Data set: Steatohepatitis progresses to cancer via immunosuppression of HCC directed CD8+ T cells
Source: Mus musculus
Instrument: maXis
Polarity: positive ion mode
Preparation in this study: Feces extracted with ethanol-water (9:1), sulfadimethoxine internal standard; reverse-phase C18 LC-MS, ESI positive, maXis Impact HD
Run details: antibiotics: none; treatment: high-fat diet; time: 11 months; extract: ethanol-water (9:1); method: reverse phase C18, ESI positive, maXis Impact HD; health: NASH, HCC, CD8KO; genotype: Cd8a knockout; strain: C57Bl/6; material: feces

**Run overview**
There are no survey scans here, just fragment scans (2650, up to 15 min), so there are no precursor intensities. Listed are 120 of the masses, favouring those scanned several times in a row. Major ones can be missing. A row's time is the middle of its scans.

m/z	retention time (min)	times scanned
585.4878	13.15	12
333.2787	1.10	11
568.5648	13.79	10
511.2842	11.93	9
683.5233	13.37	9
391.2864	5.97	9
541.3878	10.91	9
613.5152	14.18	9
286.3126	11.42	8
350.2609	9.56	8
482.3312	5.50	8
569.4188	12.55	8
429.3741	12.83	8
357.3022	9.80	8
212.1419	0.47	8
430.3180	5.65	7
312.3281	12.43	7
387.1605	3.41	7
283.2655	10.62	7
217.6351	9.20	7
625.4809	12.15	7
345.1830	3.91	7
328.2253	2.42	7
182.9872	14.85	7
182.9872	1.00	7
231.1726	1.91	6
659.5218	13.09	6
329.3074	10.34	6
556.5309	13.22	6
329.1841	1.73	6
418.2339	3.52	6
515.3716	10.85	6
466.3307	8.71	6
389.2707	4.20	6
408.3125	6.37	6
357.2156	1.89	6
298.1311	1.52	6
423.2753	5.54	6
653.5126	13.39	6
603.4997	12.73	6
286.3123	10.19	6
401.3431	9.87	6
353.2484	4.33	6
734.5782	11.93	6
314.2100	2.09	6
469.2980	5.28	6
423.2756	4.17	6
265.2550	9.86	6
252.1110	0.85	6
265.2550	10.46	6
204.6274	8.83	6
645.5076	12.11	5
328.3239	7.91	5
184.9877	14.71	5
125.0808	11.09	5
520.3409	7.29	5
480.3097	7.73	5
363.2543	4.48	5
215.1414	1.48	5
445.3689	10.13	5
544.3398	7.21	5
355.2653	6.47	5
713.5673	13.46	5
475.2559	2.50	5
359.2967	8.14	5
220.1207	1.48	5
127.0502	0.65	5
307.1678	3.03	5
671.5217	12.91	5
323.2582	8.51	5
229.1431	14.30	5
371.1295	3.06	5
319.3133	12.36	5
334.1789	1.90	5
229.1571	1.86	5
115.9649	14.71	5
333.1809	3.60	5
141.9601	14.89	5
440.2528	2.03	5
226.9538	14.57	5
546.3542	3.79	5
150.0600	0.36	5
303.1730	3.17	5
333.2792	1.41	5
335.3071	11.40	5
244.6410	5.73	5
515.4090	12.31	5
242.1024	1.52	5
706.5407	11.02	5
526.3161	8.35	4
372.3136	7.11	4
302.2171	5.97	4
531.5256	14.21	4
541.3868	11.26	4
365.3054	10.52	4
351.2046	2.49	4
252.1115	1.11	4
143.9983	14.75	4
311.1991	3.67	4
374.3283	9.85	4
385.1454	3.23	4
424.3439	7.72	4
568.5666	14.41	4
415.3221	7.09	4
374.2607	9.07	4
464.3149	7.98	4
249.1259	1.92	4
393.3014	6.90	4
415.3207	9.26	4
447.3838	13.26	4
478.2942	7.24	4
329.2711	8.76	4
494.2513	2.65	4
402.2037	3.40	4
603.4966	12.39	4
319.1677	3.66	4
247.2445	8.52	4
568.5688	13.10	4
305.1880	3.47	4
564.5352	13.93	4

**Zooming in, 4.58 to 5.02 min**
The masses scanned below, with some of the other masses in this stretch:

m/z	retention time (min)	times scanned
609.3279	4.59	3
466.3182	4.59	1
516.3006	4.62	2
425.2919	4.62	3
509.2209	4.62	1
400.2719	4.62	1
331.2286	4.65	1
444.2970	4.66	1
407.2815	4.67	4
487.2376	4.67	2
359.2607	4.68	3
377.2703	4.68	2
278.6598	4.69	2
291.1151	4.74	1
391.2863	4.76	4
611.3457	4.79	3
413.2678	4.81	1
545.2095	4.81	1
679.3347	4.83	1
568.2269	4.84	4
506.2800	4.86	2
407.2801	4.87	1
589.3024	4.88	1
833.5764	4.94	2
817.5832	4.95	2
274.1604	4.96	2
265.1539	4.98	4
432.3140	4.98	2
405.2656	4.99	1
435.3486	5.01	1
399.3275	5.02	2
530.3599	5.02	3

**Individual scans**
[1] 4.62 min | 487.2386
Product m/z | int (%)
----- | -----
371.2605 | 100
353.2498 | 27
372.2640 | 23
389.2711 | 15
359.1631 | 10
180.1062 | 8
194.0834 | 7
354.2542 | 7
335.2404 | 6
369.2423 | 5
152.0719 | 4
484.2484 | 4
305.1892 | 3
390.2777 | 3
Ion C24H39O8S+, likely [M+H]+ of C24H38O8S; structure open. (p = 0.76). Likely class: Steroids and steroid derivatives.
Chance of each structure for C24H38O8S [M+H]+:
  32% CC(CCC(=O)O)C1CCC2C3C(OS(=O)(=O)O)CC4CC(=O)CCC4(C)C3CC(O)C12C
  4% CC(CCC(=O)O)C1CCC2C3C(O)CC4CC(=O)CCC4(C)C3CC(OS(=O)(=O)O)C12C (in silico)
  3% CC(CCC(=O)O)C1CCC2C3C(O)C=C4CC(OS(=O)(=O)O)CCC4(C)C3CC(O)C12C (in silico)
  61% not listed

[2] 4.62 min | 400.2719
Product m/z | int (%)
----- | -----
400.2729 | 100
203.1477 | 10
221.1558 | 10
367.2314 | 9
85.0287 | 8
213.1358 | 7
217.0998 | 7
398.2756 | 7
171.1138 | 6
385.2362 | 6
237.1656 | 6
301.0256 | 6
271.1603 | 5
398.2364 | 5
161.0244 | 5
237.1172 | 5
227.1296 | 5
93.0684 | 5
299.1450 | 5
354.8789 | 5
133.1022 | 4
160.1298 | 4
Tentative composition C21H38NO6+. This scan alone may not settle the call.

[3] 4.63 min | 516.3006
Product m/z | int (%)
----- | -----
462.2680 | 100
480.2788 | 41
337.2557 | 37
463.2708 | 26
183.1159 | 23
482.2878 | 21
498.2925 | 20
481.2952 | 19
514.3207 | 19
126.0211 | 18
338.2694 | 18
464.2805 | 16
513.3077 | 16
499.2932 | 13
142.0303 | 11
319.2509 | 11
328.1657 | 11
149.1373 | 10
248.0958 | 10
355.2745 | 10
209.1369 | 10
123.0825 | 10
Peaks explained: 480.2788 C26H42NO5S+, 462.2680 C26H40NO4S+. Tentatively Taurocholic acid, CC(CCC(=O)NCCS(=O)(=O)O)C1CCC2C3C(O)CC4CC(O)CCC4(C)C3CC(O)C12C or a related isomer (C26H45NO7S, [M+H]+). (p = 0.58) Likely class: Steroids and steroid derivatives.

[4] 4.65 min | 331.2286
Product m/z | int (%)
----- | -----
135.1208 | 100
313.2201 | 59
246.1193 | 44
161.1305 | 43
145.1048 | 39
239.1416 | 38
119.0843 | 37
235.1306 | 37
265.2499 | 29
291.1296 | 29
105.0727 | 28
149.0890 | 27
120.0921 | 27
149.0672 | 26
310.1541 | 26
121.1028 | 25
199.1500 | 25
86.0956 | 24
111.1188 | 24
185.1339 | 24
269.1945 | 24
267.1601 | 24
Mass differences fit H2O to 313.2201. By mass alone: 121.1028 C9H13+, 111.1188 C8H15+, 86.0956 C5H12N+. Commonly read as 86.0956 (leucine or isoleucine immonium), though other structures fit.

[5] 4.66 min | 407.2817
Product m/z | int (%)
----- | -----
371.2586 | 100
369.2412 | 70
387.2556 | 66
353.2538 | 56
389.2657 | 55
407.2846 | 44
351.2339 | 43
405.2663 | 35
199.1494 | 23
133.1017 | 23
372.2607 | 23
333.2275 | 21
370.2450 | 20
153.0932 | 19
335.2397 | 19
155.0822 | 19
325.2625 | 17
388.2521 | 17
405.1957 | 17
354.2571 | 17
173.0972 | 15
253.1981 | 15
Ion C24H39O5+, likely [M+H]+ of C24H38O5; structure open.

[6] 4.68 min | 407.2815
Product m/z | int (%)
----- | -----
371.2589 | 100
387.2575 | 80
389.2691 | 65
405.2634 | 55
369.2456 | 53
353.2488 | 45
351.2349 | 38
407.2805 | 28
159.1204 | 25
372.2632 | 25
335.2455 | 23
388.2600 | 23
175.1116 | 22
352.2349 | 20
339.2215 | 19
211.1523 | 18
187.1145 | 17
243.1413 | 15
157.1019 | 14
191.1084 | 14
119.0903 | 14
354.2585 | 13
Assigned product ions: 389.2691 C24H37O4+, 371.2589 C24H35O3+, 353.2488 C24H33O2+. Ion C24H39O5+, likely [M+H]+ of C24H38O5; structure open.

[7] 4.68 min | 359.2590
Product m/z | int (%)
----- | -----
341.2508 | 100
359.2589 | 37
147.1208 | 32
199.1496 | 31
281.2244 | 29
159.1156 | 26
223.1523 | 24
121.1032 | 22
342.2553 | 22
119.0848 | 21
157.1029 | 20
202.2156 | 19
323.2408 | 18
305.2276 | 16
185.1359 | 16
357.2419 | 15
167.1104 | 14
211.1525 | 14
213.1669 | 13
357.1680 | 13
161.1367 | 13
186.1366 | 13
Ion formula C23H35O3+; adduct and structure open.

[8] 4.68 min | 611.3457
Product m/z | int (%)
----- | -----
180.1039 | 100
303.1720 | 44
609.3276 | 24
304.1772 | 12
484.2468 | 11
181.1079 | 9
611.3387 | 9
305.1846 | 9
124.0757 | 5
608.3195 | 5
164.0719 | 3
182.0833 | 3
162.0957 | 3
Ion C33H47N4O7+, likely [M+H]+ of C33H46N4O7; structure open. (p = 0.83) Likely class: Tetrapyrroles and derivatives.

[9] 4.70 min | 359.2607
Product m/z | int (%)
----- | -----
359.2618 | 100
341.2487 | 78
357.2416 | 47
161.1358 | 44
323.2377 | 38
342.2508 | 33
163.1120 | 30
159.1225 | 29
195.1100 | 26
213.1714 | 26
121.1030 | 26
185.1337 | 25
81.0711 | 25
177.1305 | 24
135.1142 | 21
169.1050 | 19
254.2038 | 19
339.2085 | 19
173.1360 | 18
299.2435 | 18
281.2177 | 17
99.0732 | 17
Fragments: 341.2487 C23H33O2+, 323.2377 C23H31O+, 163.1120 C11H15O+. Tentative composition C23H35O3+.

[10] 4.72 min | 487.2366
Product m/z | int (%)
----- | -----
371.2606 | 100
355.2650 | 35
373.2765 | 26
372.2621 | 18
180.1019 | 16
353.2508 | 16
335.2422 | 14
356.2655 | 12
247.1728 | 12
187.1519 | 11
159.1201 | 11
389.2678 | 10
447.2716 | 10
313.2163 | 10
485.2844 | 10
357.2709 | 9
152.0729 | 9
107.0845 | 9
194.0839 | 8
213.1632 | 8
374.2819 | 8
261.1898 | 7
Tentative composition C24H39O8S+. (p = 0.77).
Chance of each structure for C24H38O8S [M+H]+:
  24% CC(CCC(=O)O)C1CCC2C3C(OS(=O)(=O)O)CC4CC(=O)CCC4(C)C3CC(O)C12C
  76% not listed

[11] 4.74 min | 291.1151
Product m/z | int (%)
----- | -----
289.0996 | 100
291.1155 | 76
Tentative composition C18H15N2O2+.

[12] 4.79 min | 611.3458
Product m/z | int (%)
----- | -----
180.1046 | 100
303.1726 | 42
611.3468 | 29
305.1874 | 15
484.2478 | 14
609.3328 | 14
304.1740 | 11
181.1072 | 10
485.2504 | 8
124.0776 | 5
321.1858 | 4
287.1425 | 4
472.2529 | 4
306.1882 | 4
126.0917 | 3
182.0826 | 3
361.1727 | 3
Ion C33H47N4O7+, likely [M+H]+ of C33H46N4O7; structure open. (p = 0.81) Likely class: Tetrapyrroles and derivatives.

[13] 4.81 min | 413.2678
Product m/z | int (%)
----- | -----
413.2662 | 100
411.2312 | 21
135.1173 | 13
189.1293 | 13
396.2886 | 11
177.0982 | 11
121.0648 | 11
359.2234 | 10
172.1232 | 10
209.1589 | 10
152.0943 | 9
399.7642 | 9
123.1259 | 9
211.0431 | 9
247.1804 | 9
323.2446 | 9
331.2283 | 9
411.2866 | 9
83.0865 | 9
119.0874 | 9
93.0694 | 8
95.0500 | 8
Tentative composition C24H38NaO4+. This scan alone may not settle the call.

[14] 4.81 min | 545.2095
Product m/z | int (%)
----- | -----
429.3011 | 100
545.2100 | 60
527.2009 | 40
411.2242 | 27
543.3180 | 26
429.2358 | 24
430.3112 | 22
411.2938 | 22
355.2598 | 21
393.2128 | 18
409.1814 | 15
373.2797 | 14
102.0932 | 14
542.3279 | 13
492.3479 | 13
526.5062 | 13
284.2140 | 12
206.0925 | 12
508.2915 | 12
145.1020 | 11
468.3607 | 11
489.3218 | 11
Mass differences fit H2O to 527.2009.

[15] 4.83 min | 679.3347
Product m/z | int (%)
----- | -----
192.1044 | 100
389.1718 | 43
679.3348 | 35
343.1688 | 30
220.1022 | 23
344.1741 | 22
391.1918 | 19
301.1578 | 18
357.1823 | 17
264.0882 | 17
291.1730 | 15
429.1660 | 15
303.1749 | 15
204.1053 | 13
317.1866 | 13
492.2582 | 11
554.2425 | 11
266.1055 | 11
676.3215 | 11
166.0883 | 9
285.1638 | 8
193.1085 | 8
Tentative composition C34H48N4NaO9+. Another ion of the same compound would help confirm this. (p = 0.72)

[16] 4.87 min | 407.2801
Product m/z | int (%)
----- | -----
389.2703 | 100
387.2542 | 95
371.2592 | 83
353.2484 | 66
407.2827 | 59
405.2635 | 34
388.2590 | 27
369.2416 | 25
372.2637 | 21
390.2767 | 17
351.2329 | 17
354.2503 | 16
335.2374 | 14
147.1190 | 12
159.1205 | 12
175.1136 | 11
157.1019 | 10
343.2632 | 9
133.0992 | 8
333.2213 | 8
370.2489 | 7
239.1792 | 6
Ion C24H39O5+, likely [M+H]+ of C24H38O5; structure open. (p = 0.88) Likely class: Steroids and steroid derivatives.

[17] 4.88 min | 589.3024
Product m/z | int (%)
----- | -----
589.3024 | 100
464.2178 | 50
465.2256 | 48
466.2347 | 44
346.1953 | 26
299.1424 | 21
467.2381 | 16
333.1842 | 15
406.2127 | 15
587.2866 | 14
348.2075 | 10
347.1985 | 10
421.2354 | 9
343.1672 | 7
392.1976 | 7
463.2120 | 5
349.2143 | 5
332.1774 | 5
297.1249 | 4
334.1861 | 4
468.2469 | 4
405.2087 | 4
Ion C33H41N4O6+, likely [M+H]+ of C33H40N4O6; structure open. (p = 0.85). Likely class: Tetrapyrroles and derivatives.
Chance of each structure for C33H40N4O6 [M+H]+:
  13% CC=C1C(=CC2=NC(=Cc3[nH]c(CC4NC(=O)C(CC)=C4C)c(C)c3CCC(=O)O)C(CCC(=O)O)=C2C)NC(=O)C1C (in silico)
  87% not listed

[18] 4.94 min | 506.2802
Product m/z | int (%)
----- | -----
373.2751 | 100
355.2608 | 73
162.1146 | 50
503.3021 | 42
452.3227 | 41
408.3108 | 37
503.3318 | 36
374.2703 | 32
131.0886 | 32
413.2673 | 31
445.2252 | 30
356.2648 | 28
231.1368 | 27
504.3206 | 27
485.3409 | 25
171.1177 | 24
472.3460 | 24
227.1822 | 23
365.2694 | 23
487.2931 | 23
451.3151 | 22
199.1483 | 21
Ion formula C24H44NO8S+; adduct and structure open. This scan alone may not settle the call. (p = 0.91)

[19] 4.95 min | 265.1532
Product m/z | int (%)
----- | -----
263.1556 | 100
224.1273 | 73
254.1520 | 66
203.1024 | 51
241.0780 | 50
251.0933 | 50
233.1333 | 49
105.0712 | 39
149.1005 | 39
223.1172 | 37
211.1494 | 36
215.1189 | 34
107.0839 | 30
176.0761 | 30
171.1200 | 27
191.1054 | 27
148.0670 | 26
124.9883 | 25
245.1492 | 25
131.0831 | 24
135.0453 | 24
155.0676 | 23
Mass differences fit HF to 245.1492.

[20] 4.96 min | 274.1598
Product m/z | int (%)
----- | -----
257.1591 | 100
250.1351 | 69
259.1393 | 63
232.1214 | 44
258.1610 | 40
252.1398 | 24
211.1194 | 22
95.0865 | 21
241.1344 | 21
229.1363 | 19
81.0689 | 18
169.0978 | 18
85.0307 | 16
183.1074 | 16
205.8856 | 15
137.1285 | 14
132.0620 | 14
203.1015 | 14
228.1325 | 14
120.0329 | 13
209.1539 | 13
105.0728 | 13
By mass alone: 85.0307 C4H5O2+.

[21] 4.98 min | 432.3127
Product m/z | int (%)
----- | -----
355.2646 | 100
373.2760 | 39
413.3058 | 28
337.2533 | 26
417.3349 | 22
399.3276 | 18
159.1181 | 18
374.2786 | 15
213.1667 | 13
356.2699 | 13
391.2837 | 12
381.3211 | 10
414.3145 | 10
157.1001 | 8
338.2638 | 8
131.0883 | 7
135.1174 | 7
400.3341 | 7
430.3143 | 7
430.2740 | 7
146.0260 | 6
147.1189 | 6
Tentative composition C26H42NO4+. This scan alone may not settle the call. (p = 0.81)

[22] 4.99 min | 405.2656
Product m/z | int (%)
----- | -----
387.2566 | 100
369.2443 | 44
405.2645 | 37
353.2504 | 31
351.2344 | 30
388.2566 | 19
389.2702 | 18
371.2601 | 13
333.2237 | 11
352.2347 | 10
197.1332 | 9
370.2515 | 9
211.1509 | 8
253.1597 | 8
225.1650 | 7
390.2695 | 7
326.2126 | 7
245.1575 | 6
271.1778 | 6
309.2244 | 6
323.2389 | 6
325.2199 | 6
Fragments: 387.2566 C24H35O4+, 369.2443 C24H33O3+, 351.2344 C24H31O2+. Ion formula C24H37O5+; adduct and structure open. (p = 1.00) Likely class: Steroids and steroid derivatives.

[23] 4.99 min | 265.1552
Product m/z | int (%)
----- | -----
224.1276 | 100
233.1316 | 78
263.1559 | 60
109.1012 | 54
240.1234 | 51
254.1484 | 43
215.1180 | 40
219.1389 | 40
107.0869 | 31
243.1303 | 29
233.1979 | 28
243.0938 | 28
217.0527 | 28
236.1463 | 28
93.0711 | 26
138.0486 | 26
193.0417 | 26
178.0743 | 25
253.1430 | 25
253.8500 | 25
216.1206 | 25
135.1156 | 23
Mass differences fit CH4O to 233.1316. By mass alone: 107.0869 C8H11+, 93.0711 C7H9+.

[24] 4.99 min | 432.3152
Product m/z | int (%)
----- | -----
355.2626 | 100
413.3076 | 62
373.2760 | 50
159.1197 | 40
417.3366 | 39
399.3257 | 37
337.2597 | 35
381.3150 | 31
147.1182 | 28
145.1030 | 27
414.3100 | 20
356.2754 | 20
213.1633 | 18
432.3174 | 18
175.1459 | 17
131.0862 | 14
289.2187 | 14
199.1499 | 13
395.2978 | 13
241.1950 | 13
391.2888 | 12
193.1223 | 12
Tentative composition C26H42NO4+. This scan alone may not settle the call. (p = 0.80)

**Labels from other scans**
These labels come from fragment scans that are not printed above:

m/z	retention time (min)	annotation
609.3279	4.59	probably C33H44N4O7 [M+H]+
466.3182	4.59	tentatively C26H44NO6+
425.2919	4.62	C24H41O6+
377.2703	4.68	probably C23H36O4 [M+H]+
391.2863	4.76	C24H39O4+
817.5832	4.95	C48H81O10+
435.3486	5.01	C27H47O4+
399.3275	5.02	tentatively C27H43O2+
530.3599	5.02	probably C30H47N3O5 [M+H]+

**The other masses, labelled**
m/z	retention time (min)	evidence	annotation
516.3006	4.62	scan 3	tentatively Taurocholic acid or an isomer, C26H45NO7S [M+H]+
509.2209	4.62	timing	probably [M+Na]+ of the molecule that gives 487.2376 (C24H38O8S)
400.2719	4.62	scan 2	tentatively C21H38NO6+
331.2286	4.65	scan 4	unknown
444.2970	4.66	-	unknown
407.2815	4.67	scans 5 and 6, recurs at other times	probably C24H38O5 [M+H]+ (perhaps background, or a peak's tail)
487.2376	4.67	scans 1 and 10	probably C24H38O8S [M+H]+
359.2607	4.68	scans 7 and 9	probably C23H35O3+
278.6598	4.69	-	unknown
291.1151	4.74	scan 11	tentatively C18H15N2O2+
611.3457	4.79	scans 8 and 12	probably C33H46N4O7 [M+H]+
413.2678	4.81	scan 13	tentatively C24H38NaO4+
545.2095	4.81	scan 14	unknown
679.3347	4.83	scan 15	tentatively C34H48N4NaO9+
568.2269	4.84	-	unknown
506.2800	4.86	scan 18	probably C24H44NO8S+
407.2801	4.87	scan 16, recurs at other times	probably C24H38O5 [M+H]+ (perhaps background, or a peak's tail)
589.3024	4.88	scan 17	probably C33H40N4O6 [M+H]+
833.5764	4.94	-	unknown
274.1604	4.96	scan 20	unknown
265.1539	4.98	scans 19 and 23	unknown
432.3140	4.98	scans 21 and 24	tentatively C26H42NO4+
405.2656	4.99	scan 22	C24H37O5+

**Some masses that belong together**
- At 4.67 min, 2 masses probably come from one molecule, C24H38O8S: 487.2376 [M+H]+ and 509.2209 [M+Na]+.